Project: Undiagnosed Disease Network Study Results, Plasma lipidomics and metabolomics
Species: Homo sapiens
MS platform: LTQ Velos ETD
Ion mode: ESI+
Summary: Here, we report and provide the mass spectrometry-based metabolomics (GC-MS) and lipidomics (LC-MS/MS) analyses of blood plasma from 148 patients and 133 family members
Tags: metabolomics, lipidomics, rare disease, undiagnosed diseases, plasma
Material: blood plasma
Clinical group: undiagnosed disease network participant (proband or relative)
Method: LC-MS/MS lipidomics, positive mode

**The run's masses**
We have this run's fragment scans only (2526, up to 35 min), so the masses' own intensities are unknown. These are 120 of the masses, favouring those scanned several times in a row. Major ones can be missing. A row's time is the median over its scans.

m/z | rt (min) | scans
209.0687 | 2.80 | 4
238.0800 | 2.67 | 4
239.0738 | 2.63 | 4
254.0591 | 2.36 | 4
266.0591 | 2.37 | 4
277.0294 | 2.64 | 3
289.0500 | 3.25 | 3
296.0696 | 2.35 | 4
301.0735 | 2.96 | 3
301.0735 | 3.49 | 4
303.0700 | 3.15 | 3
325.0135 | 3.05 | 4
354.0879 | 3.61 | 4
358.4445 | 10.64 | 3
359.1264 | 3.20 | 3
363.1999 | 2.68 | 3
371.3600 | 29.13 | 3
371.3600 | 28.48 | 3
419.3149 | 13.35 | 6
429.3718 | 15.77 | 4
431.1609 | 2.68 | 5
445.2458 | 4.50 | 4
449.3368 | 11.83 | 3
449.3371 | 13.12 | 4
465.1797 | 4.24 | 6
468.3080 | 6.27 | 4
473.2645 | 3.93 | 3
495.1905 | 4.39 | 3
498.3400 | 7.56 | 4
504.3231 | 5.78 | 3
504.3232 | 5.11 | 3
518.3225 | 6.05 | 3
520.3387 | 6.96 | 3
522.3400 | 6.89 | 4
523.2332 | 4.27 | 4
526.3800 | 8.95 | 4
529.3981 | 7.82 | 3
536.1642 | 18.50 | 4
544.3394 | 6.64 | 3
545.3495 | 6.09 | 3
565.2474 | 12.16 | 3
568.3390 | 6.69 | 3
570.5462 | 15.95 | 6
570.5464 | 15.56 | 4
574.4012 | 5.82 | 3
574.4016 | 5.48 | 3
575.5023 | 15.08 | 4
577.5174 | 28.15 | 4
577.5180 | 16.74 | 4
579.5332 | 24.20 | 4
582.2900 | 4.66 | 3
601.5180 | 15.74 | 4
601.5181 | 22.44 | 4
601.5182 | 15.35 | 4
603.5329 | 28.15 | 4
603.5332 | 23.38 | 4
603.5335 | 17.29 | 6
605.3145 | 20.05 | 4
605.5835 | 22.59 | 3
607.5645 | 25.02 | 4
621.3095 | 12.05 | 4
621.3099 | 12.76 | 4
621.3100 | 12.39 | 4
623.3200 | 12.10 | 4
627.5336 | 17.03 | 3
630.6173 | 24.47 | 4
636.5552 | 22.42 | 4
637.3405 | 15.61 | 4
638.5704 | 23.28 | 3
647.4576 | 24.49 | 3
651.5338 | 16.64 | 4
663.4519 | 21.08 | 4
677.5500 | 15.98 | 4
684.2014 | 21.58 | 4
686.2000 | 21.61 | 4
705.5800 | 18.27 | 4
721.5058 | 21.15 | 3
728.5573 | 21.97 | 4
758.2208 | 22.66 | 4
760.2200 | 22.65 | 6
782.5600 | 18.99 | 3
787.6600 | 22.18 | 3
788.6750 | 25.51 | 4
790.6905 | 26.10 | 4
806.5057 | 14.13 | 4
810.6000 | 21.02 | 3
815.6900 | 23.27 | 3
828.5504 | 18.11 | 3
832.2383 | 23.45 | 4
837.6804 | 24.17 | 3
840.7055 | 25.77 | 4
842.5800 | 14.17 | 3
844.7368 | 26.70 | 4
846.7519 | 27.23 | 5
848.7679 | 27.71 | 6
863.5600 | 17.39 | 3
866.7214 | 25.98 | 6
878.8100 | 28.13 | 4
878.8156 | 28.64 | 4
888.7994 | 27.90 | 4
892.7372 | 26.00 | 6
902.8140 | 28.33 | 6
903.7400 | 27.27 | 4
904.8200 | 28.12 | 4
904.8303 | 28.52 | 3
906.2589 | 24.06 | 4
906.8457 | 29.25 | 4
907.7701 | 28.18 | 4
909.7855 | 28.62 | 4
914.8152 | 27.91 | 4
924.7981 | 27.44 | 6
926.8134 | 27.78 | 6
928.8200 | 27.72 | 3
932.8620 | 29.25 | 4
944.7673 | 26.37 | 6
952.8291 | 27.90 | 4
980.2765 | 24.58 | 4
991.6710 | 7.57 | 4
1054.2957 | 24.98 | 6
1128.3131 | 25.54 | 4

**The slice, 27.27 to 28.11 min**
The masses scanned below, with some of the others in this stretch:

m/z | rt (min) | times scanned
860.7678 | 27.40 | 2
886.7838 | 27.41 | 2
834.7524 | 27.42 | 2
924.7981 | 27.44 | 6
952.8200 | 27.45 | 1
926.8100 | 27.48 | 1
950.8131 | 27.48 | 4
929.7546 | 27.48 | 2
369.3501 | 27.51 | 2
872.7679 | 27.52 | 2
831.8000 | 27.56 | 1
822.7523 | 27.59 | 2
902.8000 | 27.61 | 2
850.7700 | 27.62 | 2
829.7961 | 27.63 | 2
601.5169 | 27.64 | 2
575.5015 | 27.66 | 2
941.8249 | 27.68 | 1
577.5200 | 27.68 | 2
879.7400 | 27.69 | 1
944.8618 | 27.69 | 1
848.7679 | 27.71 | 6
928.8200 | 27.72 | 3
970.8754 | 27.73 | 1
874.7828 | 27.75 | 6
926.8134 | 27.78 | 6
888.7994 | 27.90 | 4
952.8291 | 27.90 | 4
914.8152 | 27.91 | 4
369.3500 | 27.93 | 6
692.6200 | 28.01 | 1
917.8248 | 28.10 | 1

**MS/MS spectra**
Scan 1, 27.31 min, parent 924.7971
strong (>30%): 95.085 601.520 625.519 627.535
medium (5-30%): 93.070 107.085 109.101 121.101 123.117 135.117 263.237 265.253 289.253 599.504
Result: [M+NH4]+ of TG 56:6, C59H102O6 (rule-based lipid annotation).
Peak formulas, by exact mass: 93.070: C7H9+; 95.085: C7H11+; 107.085: C8H11+; 109.101: C8H13+; 121.101: C9H13+; 123.117: C9H15+; 135.117: C10H15+; 263.237: C18H31O+; 265.253: C18H33O+; 289.253: C20H33O+; 599.504: C39H67O4+; 601.520: C39H69O4+; 625.519: C41H69O4+; 627.535: C41H71O4+

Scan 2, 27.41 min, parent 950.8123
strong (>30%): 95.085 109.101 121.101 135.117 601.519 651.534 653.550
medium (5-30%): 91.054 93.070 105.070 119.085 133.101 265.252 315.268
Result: [M+NH4]+ of TG 58:7, C61H104O6 (rule-based lipid annotation).
Peak formulas, by exact mass: 91.054: C7H7+; 93.070: C7H9+; 95.085: C7H11+; 105.070: C8H9+; 109.101: C8H13+; 119.085: C9H11+; 121.101: C9H13+; 133.101: C10H13+; 135.117: C10H15+; 265.252: C18H33O+; 315.268: C22H35O+; 601.519: C39H69O4+; 651.534: C43H71O4+; 653.550: C43H73O4+

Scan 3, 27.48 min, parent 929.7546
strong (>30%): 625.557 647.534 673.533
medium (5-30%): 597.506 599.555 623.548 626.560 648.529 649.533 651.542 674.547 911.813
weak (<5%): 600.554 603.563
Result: Comes out with scan 1, and the two masses fit one molecule, C59H102O6, as [M+NH4]+ there and [M+Na]+ here. The ion is then C59H102NaO6+.

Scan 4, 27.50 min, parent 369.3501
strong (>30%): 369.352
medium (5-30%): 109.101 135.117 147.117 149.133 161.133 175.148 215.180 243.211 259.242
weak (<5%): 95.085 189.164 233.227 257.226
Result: Ion formula C27H45+; adduct and structure open. (p = 1.00). Likely class: Steroids and steroid derivatives.
Peak formulas, by exact mass: 95.085: C7H11+; 109.101: C8H13+; 135.117: C10H15+; 147.117: C11H15+; 149.133: C11H17+; 161.133: C12H17+; 175.148: C13H19+; 189.164: C14H21+; 215.180: C16H23+; 233.227: C17H29+; 243.211: C18H27+; 257.226: C19H29+; 259.242: C19H31+; 369.352: C27H45+ precursor

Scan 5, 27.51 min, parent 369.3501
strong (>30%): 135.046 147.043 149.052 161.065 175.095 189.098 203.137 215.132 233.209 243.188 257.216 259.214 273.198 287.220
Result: Best ion formula, uncertain: C27H45+. A better scan would help confirm this. Much of the strong signal is not assigned to this ion.

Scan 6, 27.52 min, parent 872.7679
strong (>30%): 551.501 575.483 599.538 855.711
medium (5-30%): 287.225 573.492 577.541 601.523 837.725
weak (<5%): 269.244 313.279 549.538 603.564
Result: Ion formula C55H102NO6+; adduct and structure open.

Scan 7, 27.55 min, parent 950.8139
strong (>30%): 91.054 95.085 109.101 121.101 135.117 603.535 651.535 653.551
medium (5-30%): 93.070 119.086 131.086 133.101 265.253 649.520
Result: Ion formula C61H108NO6+; adduct and structure open. (p = 1.00).
Peak formulas, by exact mass: 91.054: C7H7+; 93.070: C7H9+; 95.085: C7H11+; 109.101: C8H13+; 119.086: C9H11+; 121.101: C9H13+; 131.086: C10H11+; 133.101: C10H13+; 135.117: C10H15+; 265.253: C18H33O+; 603.535: C39H71O4+; 649.520: C43H69O4+; 651.535: C43H71O4+; 653.551: C43H73O4+

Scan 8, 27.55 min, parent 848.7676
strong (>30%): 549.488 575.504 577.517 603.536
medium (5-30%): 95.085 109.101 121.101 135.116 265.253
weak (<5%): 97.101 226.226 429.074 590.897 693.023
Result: Lipid: TG 50:2 (C53H98O6, [M+NH4]+).
Peak formulas, by exact mass: 95.085: C7H11+; 97.101: C7H13+; 109.101: C8H13+; 121.101: C9H13+; 135.116: C10H15+; 265.253: C18H33O+; 549.488: C35H65O4+; 575.504: C37H67O4+; 577.517: C37H69O4+; 603.536: C39H71O4+

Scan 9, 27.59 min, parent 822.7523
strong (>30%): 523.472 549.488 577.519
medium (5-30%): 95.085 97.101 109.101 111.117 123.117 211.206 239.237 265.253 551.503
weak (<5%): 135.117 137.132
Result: Level 3: TG 48:1 | C51H96O6 | [M+NH4]+.
Peak formulas, by exact mass: 95.085: C7H11+; 97.101: C7H13+; 109.101: C8H13+; 111.117: C8H15+; 123.117: C9H15+; 135.117: C10H15+; 137.132: C10H17+; 211.206: C14H27O+; 239.237: C16H31O+; 265.253: C18H33O+; 523.472: C33H63O4+; 549.488: C35H65O4+; 551.503: C35H67O4+; 577.519: C37H69O4+

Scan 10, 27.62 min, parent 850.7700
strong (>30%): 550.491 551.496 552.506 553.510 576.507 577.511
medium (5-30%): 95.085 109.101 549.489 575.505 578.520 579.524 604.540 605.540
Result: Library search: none. Formula: undetermined. By mass alone: 109.101 C8H13+, 95.085 C7H11+.

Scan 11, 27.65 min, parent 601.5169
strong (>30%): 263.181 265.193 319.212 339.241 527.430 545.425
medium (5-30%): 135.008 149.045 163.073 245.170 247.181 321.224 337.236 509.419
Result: Best ion formula, uncertain: C39H69O4+. A better scan would help confirm this. Much of the strong signal is not assigned to this ion.

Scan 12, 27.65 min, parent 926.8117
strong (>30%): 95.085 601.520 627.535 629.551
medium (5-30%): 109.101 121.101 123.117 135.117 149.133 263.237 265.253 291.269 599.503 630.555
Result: Level 3: TG 56:5 | C59H104O6 | [M+NH4]+.
Peak formulas, by exact mass: 95.085: C7H11+; 109.101: C8H13+; 121.101: C9H13+; 123.117: C9H15+; 135.117: C10H15+; 149.133: C11H17+; 263.237: C18H31O+; 265.253: C18H33O+; 291.269: C20H35O+; 599.503: C39H67O4+; 601.520: C39H69O4+; 627.535: C41H71O4+; 629.551: C41H73O4+

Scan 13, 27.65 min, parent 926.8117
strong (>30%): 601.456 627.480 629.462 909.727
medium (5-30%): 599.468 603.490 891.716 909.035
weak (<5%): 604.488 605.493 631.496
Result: Ion formula C59H108NO6+; adduct and structure open. A better scan would help confirm this. Much of the strong signal is not assigned to this ion.

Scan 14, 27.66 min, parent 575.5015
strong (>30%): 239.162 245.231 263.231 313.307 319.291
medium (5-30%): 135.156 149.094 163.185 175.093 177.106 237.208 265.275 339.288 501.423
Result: Best ion formula, uncertain: C37H67O4+. Much of the strong signal is not assigned to this ion.

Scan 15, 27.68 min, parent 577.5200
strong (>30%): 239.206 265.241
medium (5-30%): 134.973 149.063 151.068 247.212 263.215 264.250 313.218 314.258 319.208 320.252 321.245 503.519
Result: Ion formula C37H69O4+; adduct and structure open. A better scan would help confirm this. Much of the strong signal is not assigned to this ion.

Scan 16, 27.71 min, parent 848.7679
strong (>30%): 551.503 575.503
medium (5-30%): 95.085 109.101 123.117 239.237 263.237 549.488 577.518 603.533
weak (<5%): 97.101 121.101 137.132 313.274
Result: Level 3: TG 50:2 | C53H98O6 | [M+NH4]+.
Peak formulas, by exact mass: 95.085: C7H11+; 109.101: C8H13+; 123.117: C9H15+; 239.237: C16H31O+; 263.237: C18H31O+; 313.274: C19H37O3+; 549.488: C35H65O4+; 551.503: C35H67O4+; 575.503: C37H67O4+; 577.518: C37H69O4+; 603.533: C39H71O4+

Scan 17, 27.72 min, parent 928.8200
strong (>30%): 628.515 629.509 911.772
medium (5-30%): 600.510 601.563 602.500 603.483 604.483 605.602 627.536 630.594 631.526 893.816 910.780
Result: Best ion formula, uncertain: C59H108NO6+. The selected precursor is its M+2 isotope peak.

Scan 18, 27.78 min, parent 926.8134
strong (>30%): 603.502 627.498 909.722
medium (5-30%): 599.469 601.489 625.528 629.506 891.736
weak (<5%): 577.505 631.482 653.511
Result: Ion formula C59H108NO6+; adduct and structure open. A better scan would help confirm this. Much of the strong signal is not assigned to this ion.

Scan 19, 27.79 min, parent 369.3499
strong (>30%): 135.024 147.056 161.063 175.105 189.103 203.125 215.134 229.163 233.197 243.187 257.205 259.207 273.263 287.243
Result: Ion formula C27H45+; adduct and structure open. A better scan would help confirm this. Much of the strong signal is not assigned to this ion.

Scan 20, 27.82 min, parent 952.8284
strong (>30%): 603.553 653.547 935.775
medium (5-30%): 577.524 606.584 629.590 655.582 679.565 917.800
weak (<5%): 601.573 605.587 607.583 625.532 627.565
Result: Ion formula C61H110NO6+; adduct and structure open. A better scan would help confirm this. Much of the strong signal is not assigned to this ion.

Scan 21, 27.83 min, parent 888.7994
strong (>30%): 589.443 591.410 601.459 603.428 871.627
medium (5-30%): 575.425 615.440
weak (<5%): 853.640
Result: Ion formula C56H106NO6+; adduct and structure open. A better scan would help confirm this. Much of the strong signal is not assigned to this ion.

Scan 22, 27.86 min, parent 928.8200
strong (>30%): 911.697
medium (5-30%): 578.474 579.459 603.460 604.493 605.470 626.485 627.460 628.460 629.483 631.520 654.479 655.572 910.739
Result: Best ion formula, uncertain: C59H108NO6+. The selected precursor is its M+2 isotope peak.

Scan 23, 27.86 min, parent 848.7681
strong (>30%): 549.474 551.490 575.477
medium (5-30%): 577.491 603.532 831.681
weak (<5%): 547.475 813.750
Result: Ion formula C53H102NO6+; adduct and structure open. A better scan would help confirm this. Much of the strong signal is not assigned to this ion.

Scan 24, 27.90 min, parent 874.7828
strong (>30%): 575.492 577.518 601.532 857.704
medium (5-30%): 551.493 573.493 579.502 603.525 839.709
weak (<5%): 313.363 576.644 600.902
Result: Ion formula C55H104NO6+; adduct and structure open.

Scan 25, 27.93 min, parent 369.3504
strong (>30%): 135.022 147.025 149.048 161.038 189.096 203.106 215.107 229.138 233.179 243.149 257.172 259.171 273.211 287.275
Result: Best ion formula, uncertain: C27H45+. A better scan would help confirm this. Much of the strong signal is not assigned to this ion.

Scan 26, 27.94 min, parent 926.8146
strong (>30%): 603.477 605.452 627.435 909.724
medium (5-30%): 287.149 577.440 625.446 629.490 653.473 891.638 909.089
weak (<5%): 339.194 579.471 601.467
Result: Best ion formula, uncertain: C59H108NO6+. Much of the strong signal is not assigned to this ion.

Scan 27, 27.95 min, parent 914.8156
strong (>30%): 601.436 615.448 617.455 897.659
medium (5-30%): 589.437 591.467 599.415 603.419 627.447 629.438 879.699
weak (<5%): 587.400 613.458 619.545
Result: Best ion formula, uncertain: C58H108NO6+. Much of the strong signal is not assigned to this ion.

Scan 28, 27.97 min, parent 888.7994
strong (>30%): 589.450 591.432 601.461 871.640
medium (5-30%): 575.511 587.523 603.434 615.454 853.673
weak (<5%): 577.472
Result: Ion formula C56H106NO6+; adduct and structure open. A better scan would help confirm this. Much of the strong signal is not assigned to this ion.

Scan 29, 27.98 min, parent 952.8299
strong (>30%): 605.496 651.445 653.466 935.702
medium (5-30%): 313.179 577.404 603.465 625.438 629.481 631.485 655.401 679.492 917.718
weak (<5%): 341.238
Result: Best ion formula, uncertain: C61H110NO6+. Much of the strong signal is not assigned to this ion.

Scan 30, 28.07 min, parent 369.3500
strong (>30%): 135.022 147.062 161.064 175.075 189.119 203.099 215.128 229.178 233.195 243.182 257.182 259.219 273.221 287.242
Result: Best ion formula, uncertain: C27H45+. A better scan would help confirm this. Much of the strong signal is not assigned to this ion.

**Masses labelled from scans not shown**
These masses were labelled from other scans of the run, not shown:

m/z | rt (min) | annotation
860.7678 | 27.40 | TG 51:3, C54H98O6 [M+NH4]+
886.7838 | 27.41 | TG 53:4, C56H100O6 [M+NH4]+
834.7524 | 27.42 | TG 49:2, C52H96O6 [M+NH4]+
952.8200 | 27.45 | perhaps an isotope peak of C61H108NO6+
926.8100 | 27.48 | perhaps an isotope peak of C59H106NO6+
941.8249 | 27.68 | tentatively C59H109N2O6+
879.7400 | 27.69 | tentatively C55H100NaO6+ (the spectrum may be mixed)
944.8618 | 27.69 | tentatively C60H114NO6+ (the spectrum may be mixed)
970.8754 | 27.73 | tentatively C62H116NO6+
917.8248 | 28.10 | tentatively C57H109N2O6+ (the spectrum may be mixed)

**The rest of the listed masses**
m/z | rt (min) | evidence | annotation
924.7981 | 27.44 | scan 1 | TG 56:6, C59H102O6 [M+NH4]+
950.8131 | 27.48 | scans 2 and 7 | TG 58:7, C61H104O6 [M+NH4]+
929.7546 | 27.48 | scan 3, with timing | probably [M+Na]+ of the molecule that gives 924.7981 (TG 56:6)
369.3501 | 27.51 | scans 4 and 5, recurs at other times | C27H45+ (perhaps background, or a peak's tail)
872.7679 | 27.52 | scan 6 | probably C55H102NO6+
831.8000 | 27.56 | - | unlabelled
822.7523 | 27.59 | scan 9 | TG 48:1, C51H96O6 [M+NH4]+
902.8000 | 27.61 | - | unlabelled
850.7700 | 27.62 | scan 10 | unlabelled
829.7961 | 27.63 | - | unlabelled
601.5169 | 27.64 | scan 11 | tentatively C39H69O4+ (the spectrum may be mixed)
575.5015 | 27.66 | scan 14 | tentatively C37H67O4+ (the spectrum may be mixed)
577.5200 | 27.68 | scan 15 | probably C37H69O4+ (the spectrum may be mixed)
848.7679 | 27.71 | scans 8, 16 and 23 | TG 50:2, C53H98O6 [M+NH4]+
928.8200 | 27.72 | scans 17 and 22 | perhaps an isotope peak of C59H108NO6+
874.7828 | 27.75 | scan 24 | probably C55H104NO6+
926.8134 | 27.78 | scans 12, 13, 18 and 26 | TG 56:5, C59H104O6 [M+NH4]+
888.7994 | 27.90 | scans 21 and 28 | probably C56H106NO6+ (the spectrum may be mixed)
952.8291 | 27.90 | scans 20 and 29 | probably C61H110NO6+ (the spectrum may be mixed)
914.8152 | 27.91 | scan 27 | tentatively C58H108NO6+ (the spectrum may be mixed)
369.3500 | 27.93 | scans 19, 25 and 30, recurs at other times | probably C27H45+ (the spectrum may be mixed) (perhaps background, or a peak's tail)
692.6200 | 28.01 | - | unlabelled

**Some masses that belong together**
- At 27.44 min, 2 masses probably come from one molecule, TG 56:6 (C59H102O6): 924.7981 [M+NH4]+ and 929.7546 [M+Na]+.